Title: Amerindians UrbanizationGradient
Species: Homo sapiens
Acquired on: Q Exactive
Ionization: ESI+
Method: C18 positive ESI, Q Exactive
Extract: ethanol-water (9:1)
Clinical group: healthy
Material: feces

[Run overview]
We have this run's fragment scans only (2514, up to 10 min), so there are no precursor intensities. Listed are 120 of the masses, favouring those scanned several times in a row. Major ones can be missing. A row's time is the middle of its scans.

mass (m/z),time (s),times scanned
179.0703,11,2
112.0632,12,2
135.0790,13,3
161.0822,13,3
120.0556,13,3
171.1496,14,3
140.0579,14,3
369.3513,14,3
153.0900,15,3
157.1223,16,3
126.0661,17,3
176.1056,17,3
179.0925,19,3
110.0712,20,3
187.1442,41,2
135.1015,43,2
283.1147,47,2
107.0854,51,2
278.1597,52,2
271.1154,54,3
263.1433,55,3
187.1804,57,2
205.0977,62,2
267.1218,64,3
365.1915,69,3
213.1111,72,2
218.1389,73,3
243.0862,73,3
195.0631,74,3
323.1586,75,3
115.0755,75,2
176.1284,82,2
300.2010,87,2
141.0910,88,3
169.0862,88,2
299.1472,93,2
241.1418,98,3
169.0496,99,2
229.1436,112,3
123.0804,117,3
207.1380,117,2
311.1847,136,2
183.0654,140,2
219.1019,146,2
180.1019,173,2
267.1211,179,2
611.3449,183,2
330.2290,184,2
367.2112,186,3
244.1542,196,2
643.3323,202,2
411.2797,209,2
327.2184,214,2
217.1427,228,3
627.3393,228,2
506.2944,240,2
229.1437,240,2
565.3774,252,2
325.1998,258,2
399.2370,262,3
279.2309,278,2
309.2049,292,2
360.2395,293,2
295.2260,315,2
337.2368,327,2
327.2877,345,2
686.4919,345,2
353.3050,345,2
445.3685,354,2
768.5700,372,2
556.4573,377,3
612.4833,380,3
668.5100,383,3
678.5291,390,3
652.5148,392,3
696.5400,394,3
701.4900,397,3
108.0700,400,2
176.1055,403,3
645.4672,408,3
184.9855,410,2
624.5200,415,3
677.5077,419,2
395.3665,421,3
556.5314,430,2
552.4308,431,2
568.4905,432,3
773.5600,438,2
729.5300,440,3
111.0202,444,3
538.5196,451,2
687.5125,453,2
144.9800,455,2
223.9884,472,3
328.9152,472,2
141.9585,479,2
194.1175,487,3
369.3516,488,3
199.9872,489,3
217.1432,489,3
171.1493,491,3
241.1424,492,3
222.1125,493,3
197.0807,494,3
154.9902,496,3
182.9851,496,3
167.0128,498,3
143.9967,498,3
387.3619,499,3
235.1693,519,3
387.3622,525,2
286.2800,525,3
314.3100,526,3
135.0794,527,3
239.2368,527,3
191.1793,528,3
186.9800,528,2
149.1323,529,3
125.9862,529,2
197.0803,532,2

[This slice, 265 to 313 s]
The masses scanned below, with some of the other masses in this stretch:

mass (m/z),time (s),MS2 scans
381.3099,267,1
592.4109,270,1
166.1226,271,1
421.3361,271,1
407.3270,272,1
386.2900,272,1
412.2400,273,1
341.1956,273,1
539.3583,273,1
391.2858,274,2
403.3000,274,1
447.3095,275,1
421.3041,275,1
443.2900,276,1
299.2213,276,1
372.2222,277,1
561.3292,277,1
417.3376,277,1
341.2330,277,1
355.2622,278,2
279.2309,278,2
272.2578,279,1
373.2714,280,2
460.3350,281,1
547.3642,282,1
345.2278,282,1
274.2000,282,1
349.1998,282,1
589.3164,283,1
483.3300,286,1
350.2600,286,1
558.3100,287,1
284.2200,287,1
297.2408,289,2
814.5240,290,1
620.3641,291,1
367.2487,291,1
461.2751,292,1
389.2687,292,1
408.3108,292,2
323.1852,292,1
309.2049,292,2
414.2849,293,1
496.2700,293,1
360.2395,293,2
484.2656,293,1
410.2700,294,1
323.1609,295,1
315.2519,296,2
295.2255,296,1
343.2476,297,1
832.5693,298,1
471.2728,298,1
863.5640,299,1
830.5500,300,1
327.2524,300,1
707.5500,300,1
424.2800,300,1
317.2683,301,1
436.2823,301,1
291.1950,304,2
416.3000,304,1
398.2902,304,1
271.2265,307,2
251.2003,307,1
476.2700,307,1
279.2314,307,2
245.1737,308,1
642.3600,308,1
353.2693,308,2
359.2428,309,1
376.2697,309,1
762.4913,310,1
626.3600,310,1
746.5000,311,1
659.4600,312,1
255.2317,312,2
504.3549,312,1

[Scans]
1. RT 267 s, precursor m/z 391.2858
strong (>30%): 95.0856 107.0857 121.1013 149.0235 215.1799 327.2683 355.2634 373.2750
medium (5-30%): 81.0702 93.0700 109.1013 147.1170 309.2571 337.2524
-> Ion C24H39O4+, likely [M+H]+ of C24H38O4; structure open. Confidence 0.79. Likely class: Steroids and steroid derivatives.
Assigned peaks:
- 81.0702 = C6H9+
- 93.0700 = C7H9+
- 95.0856 = C7H11+
- 107.0857 = C8H11+
- 109.1013 = C8H13+
- 147.1170 = C11H15+
- 149.0235 = C8H5O3+
- 215.1799 = C16H23+
- 309.2571 = C23H33+
- 327.2683 = C23H35O+ loss of CH2O2 + H2O
- 337.2524 = C24H33O+ loss of 3 H2O
- 355.2634 = C24H35O2+ loss of 2 H2O
- 373.2750 = C24H37O3+ loss of H2O

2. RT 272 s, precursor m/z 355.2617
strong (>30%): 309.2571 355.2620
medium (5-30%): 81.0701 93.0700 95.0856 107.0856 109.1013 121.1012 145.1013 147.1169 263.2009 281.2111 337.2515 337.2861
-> Mass differences fit H2O to 337.2515, CH2O2 to 309.2571. Small ions: 147.1169 C11H15+, 145.1013 C11H13+, 109.1013 C8H13+, 107.0856 C8H11+, 95.0856 C7H11+, 93.0700 C7H9+, 81.0701 C6H9+. Formula: undetermined. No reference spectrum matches.

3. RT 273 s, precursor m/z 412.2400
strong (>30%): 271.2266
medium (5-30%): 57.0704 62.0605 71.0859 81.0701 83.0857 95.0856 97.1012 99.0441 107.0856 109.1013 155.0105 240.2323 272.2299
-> Small ions: 109.1013 C8H13+, 107.0856 C8H11+, 99.0441 C5H7O2+, 97.1012 C7H13+, 95.0856 C7H11+, 83.0857 C6H11+, 81.0701 C6H9+, 71.0859 C5H11+, 62.0605 C2H8NO+, 57.0704 C4H9+. Formula: undetermined. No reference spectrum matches.

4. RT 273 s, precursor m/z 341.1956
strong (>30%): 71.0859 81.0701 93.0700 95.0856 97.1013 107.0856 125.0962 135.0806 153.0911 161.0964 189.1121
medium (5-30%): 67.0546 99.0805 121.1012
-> Formula candidates: C18H29O6+, score 0.88. If C18H29O6+: assigned product ions: 189.1121 C9H17O4+, 161.0964 C11H13O+, 153.0911 C9H13O2+, 135.0806 C9H11O+, 107.0856 C8H11+, 99.0805 C6H11O+, 97.1013 C7H13+, 95.0856 C7H11+, 93.0700 C7H9+, 81.0701 C6H9+, 71.0859 C5H11+, 67.0546 C5H7+. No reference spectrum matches. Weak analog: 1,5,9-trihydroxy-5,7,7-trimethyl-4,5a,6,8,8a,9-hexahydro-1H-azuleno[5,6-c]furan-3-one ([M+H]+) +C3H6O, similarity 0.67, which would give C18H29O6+.

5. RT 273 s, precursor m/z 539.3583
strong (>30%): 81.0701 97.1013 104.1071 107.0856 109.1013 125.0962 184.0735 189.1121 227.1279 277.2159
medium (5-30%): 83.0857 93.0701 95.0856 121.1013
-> Small ions: 109.1013 C8H13+, 107.0856 C8H11+, 104.1071 C5H14NO+, 97.1013 C7H13+, 95.0856 C7H11+, 93.0701 C7H9+, 83.0857 C6H11+, 81.0701 C6H9+. Formula candidates: C31H47N4O4+, score 0.09. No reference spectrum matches.

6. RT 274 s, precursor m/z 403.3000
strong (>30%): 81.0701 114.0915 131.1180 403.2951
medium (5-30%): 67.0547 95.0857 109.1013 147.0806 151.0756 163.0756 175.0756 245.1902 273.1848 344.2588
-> Small ions: 131.1180 C6H15N2O+, 114.0915 C6H12NO+, 109.1013 C8H13+, 95.0857 C7H11+, 81.0701 C6H9+, 67.0547 C5H7+. Formula: undetermined. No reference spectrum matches.

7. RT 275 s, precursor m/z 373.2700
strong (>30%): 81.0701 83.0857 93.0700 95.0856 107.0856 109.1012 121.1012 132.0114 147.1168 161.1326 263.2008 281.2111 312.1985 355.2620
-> Small ions: 161.1326 C12H17+, 147.1168 C11H15+, 109.1012 C8H13+, 107.0856 C8H11+, 95.0856 C7H11+, 93.0700 C7H9+, 83.0857 C6H11+, 81.0701 C6H9+. Formula: undetermined. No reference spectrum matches.

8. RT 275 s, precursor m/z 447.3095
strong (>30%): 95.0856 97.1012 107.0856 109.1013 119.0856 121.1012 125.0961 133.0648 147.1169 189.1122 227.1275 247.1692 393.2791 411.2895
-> Ion formula probably C27H43O5+. Confidence 0.72.
Assigned peaks:
- 95.0856 = C7H11+
- 97.1012 = C7H13+
- 107.0856 = C8H11+
- 109.1013 = C8H13+
- 119.0856 = C9H11+
- 133.0648 = C9H9O+
- 147.1169 = C11H15+
- 189.1122 = C9H17O4+
- 227.1275 = C12H19O4+
- 247.1692 = C16H23O2+
- 393.2791 = C27H37O2+ loss of 3 H2O
- 411.2895 = C27H39O3+ loss of 2 H2O

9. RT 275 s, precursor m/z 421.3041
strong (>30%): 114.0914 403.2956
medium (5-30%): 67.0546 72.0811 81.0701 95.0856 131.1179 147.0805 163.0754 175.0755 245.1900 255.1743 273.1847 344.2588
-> Ion C24H41N2O4+, likely [M+H]+ of C24H40N2O4; structure open. Confidence 0.83.
Assigned peaks:
- 67.0546 = C5H7+
- 72.0811 = C4H10N+
- 81.0701 = C6H9+
- 95.0856 = C7H11+
- 114.0914 = C6H12NO+
- 131.1179 = C6H15N2O+
- 147.0805 = C10H11O+
- 163.0754 = C10H11O2+
- 175.0755 = C11H11O2+
- 245.1900 = C17H25O+
- 273.1847 = C18H25O2+
- 344.2588 = C22H34NO2+ loss of C2H7NO2
- 403.2956 = C24H39N2O3+ loss of H2O

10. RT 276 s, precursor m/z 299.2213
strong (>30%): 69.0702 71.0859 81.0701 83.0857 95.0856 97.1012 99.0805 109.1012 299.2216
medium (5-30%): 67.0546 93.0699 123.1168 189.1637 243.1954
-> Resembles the [M+H-H2O]+ spectrum of MG 12:0 (m/z 257.2111); the precursor differs by +C2H2O. That gives C17H31O4+. The link is tentative.
Assigned peaks:
- 67.0546 = C5H7+
- 69.0702 = C5H9+
- 71.0859 = C5H11+
- 81.0701 = C6H9+
- 83.0857 = C6H11+
- 93.0699 = C7H9+
- 95.0856 = C7H11+
- 97.1012 = C7H13+
- 99.0805 = C6H11O+
- 109.1012 = C8H13+
- 123.1168 = C9H15+
- 243.1954 = C14H27O3+ loss of C3H4O
- 299.2216 = precursor

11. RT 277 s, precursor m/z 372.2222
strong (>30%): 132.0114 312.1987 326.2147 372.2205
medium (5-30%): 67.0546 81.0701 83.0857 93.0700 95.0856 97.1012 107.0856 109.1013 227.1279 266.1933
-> Ion C19H34NO4S+, likely [M+H]+ of C19H33NO4S; structure open. Confidence 0.86.
Assigned peaks:
- 67.0546 = C5H7+
- 81.0701 = C6H9+
- 83.0857 = C6H11+
- 93.0700 = C7H9+
- 95.0856 = C7H11+
- 97.1012 = C7H13+
- 107.0856 = C8H11+
- 109.1013 = C8H13+
- 132.0114 = C4H6NO2S+
- 227.1279 = C12H19O4+
- 266.1933 = C16H28NS+
- 312.1987 = C17H30NO2S+ loss of C2H4O2
- 326.2147 = C18H32NO2S+ loss of CH2O2
- 372.2205 = precursor

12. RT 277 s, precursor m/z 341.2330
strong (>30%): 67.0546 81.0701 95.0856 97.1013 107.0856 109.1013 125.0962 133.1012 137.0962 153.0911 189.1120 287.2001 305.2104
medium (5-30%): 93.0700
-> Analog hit: FA 18:2;O | [M+H]+ | delta +43.9898 | +CO2. So [M+H]+ of C19H32O5. The scaffold is a hypothesis.
Assigned peaks:
- 67.0546 = C5H7+
- 81.0701 = C6H9+
- 93.0700 = C7H9+
- 95.0856 = C7H11+
- 97.1013 = C7H13+
- 107.0856 = C8H11+
- 109.1013 = C8H13+
- 153.0911 = C9H13O2+
- 189.1120 = C9H17O4+
- 287.2001 = C19H27O2+ loss of 3 H2O
- 305.2104 = C19H29O3+ loss of 2 H2O

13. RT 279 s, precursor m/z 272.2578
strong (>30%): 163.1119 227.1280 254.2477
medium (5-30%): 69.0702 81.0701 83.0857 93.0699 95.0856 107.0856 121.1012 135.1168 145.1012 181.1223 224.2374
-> Ion formula probably C16H34NO2+.

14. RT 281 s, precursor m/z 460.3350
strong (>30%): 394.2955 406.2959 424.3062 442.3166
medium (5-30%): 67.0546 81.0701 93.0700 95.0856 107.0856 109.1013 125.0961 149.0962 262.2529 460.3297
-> Small ions: 149.0962 C10H13O+, 109.1013 C8H13+, 107.0856 C8H11+, 95.0856 C7H11+, 93.0700 C7H9+, 81.0701 C6H9+, 67.0546 C5H7+. Formula: undetermined. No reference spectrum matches.

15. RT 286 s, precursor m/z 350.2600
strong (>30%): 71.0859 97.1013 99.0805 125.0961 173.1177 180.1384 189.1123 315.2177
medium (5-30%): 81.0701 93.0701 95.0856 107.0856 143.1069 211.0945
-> Small ions: 143.1069 C8H15O2+, 107.0856 C8H11+, 99.0805 C6H11O+, 97.1013 C7H13+, 95.0856 C7H11+, 93.0701 C7H9+, 81.0701 C6H9+, 71.0859 C5H11+. Formula: undetermined. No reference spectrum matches.

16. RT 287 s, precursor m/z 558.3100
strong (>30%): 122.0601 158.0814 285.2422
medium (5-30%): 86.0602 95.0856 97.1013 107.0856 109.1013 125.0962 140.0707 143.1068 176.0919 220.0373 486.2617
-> Small ions: 158.0814 C7H12NO3+, 143.1068 C8H15O2+, 140.0707 C7H10NO2+, 122.0601 C7H8NO+, 109.1013 C8H13+, 107.0856 C8H11+, 97.1013 C7H13+, 95.0856 C7H11+, 86.0602 C4H8NO+. Formula candidates: C28H48NO8S+, score 0.26. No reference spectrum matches.

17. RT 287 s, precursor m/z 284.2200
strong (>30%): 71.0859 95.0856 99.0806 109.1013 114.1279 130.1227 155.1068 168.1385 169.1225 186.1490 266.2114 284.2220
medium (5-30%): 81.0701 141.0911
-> The ion is C16H30NO3+. Confidence 0.99.
Assigned peaks:
- 71.0859 = C5H11+
- 81.0701 = C6H9+
- 95.0856 = C7H11+
- 99.0806 = C6H11O+
- 109.1013 = C8H13+
- 114.1279 = C7H16N+
- 130.1227 = C7H16NO+
- 141.0911 = C8H13O2+
- 155.1068 = C9H15O2+
- 168.1385 = C10H18NO+
- 169.1225 = C10H17O2+
- 186.1490 = C10H20NO2+ loss of C6H10O
- 266.2114 = C16H28NO2+ loss of H2O
- 284.2220 = precursor

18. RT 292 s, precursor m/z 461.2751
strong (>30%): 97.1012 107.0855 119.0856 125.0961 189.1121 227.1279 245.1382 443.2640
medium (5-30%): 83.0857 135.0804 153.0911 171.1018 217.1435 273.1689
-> Ion C23H41O9+, likely [M+H]+ of C23H40O9; structure open. Confidence 0.98. Likely class: Glycerolipids.
Assigned peaks:
- 83.0857 = C6H11+
- 97.1012 = C7H13+
- 107.0855 = C8H11+
- 119.0856 = C9H11+
- 135.0804 = C9H11O+
- 153.0911 = C9H13O2+
- 171.1018 = C9H15O3+
- 189.1121 = C9H17O4+
- 217.1435 = C11H21O4+
- 227.1279 = C12H19O4+
- 245.1382 = C12H21O5+
- 273.1689 = C14H25O5+
- 443.2640 = C23H39O8+ loss of H2O

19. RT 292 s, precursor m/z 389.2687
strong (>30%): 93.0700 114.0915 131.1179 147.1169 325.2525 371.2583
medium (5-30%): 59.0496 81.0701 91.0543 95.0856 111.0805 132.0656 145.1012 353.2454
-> Ion C24H37O4+, likely [M+H]+ of C24H36O4; structure open. Confidence 0.73. Likely class: Steroids and steroid derivatives.
Assigned peaks:
- 59.0496 = C3H7O+
- 81.0701 = C6H9+
- 91.0543 = C7H7+
- 93.0700 = C7H9+
- 95.0856 = C7H11+
- 111.0805 = C7H11O+
- 145.1012 = C11H13+
- 147.1169 = C11H15+
- 325.2525 = C23H33O+ loss of CH2O2 + H2O
- 371.2583 = C24H35O3+ loss of H2O
Possible structures for C24H36O4 [M+H]+ (probability):
- 3,12-Diketocholanic acid, CC(CCC(=O)O)C1CCC2C3CCC4CC(=O)CCC4(C)C3CC(=O)C12C, p=0.30
- something else, p=0.70

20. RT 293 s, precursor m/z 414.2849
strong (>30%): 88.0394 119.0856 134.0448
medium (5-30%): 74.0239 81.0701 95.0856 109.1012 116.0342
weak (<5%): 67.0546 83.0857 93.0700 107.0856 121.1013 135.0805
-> Ion C22H40NO6+, likely [M+H]+ of C22H39NO6; structure open. Confidence 0.97. Likely class: Carboxylic acids and derivatives.
Assigned peaks:
- 67.0546 = C5H7+
- 74.0239 = C2H4NO2+
- 81.0701 = C6H9+
- 88.0394 = C3H6NO2+
- 95.0856 = C7H11+
- 107.0856 = C8H11+
- 109.1012 = C8H13+
- 116.0342 = C4H6NO3+
- 119.0856 = C9H11+
- 134.0448 = C4H8NO4+
- 135.0805 = C9H11O+

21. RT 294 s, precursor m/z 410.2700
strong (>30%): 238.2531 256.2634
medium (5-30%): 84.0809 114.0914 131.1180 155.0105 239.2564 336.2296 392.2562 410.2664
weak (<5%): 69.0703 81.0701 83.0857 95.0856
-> Formula candidates: C26H36NO3+, score 0.85. If C26H36NO3+: fragment formulas: 114.0914 C6H12NO+, 95.0856 C7H11+, 84.0809 C5H10N+, 83.0857 C6H11+, 81.0701 C6H9+, 69.0703 C5H9+. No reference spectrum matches.

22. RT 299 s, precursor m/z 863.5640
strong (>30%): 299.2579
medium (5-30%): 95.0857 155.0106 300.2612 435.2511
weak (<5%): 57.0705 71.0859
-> Ion C50H80NaO10+, likely [2M+Na]+ of C25H40O5; structure open. This ion alone may not settle the call. Confidence 0.72.
Assigned peaks:
- 57.0705 = C4H9+
- 95.0857 = C7H11+
- 299.2579 = C18H35O3+
- 435.2511 = C26H36NaO4+

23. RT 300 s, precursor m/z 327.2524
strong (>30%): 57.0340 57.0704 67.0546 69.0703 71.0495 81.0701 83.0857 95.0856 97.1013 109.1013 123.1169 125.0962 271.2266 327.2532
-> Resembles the [M+H]+ spectrum of MG 18:1 (m/z 357.2999); the precursor differs by -C2H6. Formula C19H34O4, [M+H]+. The scaffold is a hypothesis.
Assigned peaks:
- 57.0340 = C3H5O+
- 57.0704 = C4H9+
- 67.0546 = C5H7+
- 69.0703 = C5H9+
- 71.0495 = C4H7O+
- 81.0701 = C6H9+
- 83.0857 = C6H11+
- 95.0856 = C7H11+
- 97.1013 = C7H13+
- 109.1013 = C8H13+
- 123.1169 = C9H15+
- 327.2532 = precursor

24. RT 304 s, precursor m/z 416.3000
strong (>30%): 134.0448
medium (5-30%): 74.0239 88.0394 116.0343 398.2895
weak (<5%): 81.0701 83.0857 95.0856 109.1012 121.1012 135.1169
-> Ion C22H42NO6+, likely [M+H]+ of C22H41NO6; structure open. Confidence 0.99. Likely class: Carboxylic acids and derivatives.
Assigned peaks:
- 74.0239 = C2H4NO2+
- 81.0701 = C6H9+
- 88.0394 = C3H6NO2+
- 95.0856 = C7H11+
- 116.0343 = C4H6NO3+
- 134.0448 = C4H8NO4+
- 398.2895 = C22H40NO5+ loss of H2O
Possible structures for C22H41NO6 [M+H]+ (probability):
- 2-(12-hydroxyoctadecanoylamino)butanedioic acid, CCCCCCC(O)CCCCCCCCCCC(=O)NC(CC(=O)O)C(=O)O, p=0.46
- 3-hydroxyoctadecanoyl aspartic acid, CCCCCCCCCCCCCCCC(O)CC(=O)NC(CC(=O)O)C(=O)O (in silico), p=0.03
- something else, p=0.51

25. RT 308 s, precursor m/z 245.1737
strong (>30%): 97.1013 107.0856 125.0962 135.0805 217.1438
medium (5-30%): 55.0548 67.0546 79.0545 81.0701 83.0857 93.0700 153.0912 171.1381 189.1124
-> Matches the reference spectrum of Diethyl azelate. Formula C13H24O4, ion [M+H]+, structure CCOC(=O)CCCCCCCC(=O)OCC. (Lipids and lipid-like molecules > Fatty Acyls).
Assigned peaks:
- 81.0701 = C6H9+
- 83.0857 = C6H11+
- 93.0700 = C7H9+
- 97.1013 = C7H13+
- 107.0856 = C8H11+
- 171.1381 = C10H19O2+ (*CCCCCCCC(=O)OCC)
- 217.1438 = C11H21O4+ loss of C2H4

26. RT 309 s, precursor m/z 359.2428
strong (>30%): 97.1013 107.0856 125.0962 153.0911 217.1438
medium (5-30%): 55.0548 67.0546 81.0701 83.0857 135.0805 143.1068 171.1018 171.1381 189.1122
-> Ion C19H35O6+, likely [M+H]+ of C19H34O6; structure open. Confidence 0.96.
Assigned peaks:
- 55.0548 = C4H7+
- 67.0546 = C5H7+
- 81.0701 = C6H9+
- 83.0857 = C6H11+
- 97.1013 = C7H13+
- 107.0856 = C8H11+
- 135.0805 = C9H11O+
- 143.1068 = C8H15O2+
- 153.0911 = C9H13O2+
- 171.1018 = C9H15O3+
- 171.1381 = C10H19O2+
- 189.1122 = C9H17O4+
- 217.1438 = C11H21O4+
Possible structures for C19H34O6 [M+H]+ (probability):
- CCOC(=O)CCCCCCCC(=O)OCCCCCCCC(=O)O (in silico), p=0.15
- CCOC(=O)CCCCCCCOC(=O)CCCCCCCC(=O)O (in silico), p=0.04
- something else, p=0.81

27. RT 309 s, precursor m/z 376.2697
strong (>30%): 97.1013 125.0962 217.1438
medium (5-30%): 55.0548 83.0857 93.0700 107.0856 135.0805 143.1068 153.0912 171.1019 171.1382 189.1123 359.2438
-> Elutes with scan 26, and the two masses fit one molecule, C19H34O6, as [M+H]+ there and [M+NH4]+ here. The ion is then C19H38NO6+.
Assigned peaks:
- 55.0548 = C4H7+
- 83.0857 = C6H11+
- 93.0700 = C7H9+
- 97.1013 = C7H13+
- 107.0856 = C8H11+
- 135.0805 = C9H11O+
- 143.1068 = C8H15O2+
- 153.0912 = C9H13O2+
- 171.1019 = C9H15O3+
- 171.1382 = C10H19O2+
- 189.1123 = C9H17O4+
- 217.1438 = C11H21O4+
- 359.2438 = C19H35O6+ loss of NH3
Possible structures for C19H34O6 [M+NH4]+ (probability):
- CCOC(=O)CCCCCCCC(=O)OCCCCCCCC(=O)O (in silico), p=0.17
- CCOC(=O)CCCCCCCOC(=O)CCCCCCCC(=O)O (in silico), p=0.03
- something else, p=0.80

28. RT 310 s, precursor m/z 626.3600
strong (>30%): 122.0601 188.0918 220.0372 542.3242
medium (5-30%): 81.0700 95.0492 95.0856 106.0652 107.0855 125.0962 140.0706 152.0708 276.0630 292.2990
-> Small ions: 152.0708 C8H10NO2+, 140.0706 C7H10NO2+, 122.0601 C7H8NO+, 107.0855 C8H11+, 106.0652 C7H8N+, 95.0856 C7H11+, 95.0492 C6H7O+, 81.0700 C6H9+. Formula candidates: C36H53NO6P+, score 0.16. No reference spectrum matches.

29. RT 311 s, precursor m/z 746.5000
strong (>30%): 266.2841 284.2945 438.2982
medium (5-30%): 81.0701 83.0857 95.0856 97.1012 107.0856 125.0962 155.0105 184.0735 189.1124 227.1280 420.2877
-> Small ions: 107.0856 C8H11+, 97.1012 C7H13+, 95.0856 C7H11+, 83.0857 C6H11+, 81.0701 C6H9+. Formula candidates: C46H68NO7+, score 0.29; C39H73NO10P+, score 0.08. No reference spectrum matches.

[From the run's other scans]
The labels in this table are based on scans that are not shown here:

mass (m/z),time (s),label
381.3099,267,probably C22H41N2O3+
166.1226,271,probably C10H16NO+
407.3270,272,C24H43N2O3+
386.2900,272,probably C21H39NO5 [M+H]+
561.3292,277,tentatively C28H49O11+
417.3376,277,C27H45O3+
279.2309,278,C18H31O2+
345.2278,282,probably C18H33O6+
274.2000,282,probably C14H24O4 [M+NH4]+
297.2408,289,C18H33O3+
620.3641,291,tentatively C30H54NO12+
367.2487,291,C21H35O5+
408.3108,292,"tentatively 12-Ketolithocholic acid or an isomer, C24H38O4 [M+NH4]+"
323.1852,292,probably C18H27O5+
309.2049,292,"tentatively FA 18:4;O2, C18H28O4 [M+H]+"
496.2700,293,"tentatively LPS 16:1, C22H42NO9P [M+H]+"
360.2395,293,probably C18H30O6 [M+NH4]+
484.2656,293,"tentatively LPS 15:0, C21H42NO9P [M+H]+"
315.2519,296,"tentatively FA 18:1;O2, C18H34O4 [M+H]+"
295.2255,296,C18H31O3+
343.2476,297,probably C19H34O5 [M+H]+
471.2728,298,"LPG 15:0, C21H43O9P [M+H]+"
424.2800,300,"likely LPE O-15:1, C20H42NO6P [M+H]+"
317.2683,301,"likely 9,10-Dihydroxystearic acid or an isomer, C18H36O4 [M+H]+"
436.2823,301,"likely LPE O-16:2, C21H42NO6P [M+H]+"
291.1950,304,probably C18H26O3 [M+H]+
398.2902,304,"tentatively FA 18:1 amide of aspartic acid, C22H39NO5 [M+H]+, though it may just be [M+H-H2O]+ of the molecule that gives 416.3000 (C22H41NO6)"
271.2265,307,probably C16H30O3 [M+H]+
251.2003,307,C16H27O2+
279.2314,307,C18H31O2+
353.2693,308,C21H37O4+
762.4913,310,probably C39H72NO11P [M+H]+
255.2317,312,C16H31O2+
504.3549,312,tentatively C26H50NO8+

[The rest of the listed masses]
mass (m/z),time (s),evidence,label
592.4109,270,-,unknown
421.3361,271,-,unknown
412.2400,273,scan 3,unknown
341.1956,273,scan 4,unknown
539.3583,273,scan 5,unknown
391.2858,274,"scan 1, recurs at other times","probably C24H38O4 [M+H]+ (perhaps background, or a peak's tail)"
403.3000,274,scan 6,unknown
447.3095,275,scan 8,tentatively C27H43O5+
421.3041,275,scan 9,probably C24H40N2O4 [M+H]+
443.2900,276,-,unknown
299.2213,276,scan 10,C17H31O4+
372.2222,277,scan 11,probably C19H33NO4S [M+H]+
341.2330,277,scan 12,probably C19H32O5 [M+H]+
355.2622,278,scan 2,unknown
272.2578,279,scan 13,tentatively C16H34NO2+
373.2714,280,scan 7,unknown
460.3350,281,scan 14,unknown
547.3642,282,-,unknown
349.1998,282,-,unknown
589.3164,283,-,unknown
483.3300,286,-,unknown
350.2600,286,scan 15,unknown
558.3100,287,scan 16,unknown
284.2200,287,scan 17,C16H30NO3+
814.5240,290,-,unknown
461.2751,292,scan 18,probably C23H40O9 [M+H]+
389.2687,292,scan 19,probably C24H36O4 [M+H]+
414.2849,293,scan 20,probably C22H39NO6 [M+H]+
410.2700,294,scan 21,unknown
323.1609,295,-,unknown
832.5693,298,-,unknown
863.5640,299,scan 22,probably C25H40O5 [2M+Na]+
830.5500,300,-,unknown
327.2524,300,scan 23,probably C19H34O4 [M+H]+
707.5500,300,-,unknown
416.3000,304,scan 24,probably C22H41NO6 [M+H]+
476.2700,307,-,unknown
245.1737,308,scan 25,"putatively Diethyl azelate, C13H24O4 [M+H]+, usually a lab contaminant"
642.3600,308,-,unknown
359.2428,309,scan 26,probably C19H34O6 [M+H]+
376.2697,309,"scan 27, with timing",probably [M+NH4]+ of the molecule that gives 359.2428 (C19H34O6)
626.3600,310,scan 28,unknown
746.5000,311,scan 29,unknown
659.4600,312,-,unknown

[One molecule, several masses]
- At 309 s, 2 masses probably come from one molecule, C19H34O6: 359.2428 [M+H]+ and 376.2697 [M+NH4]+.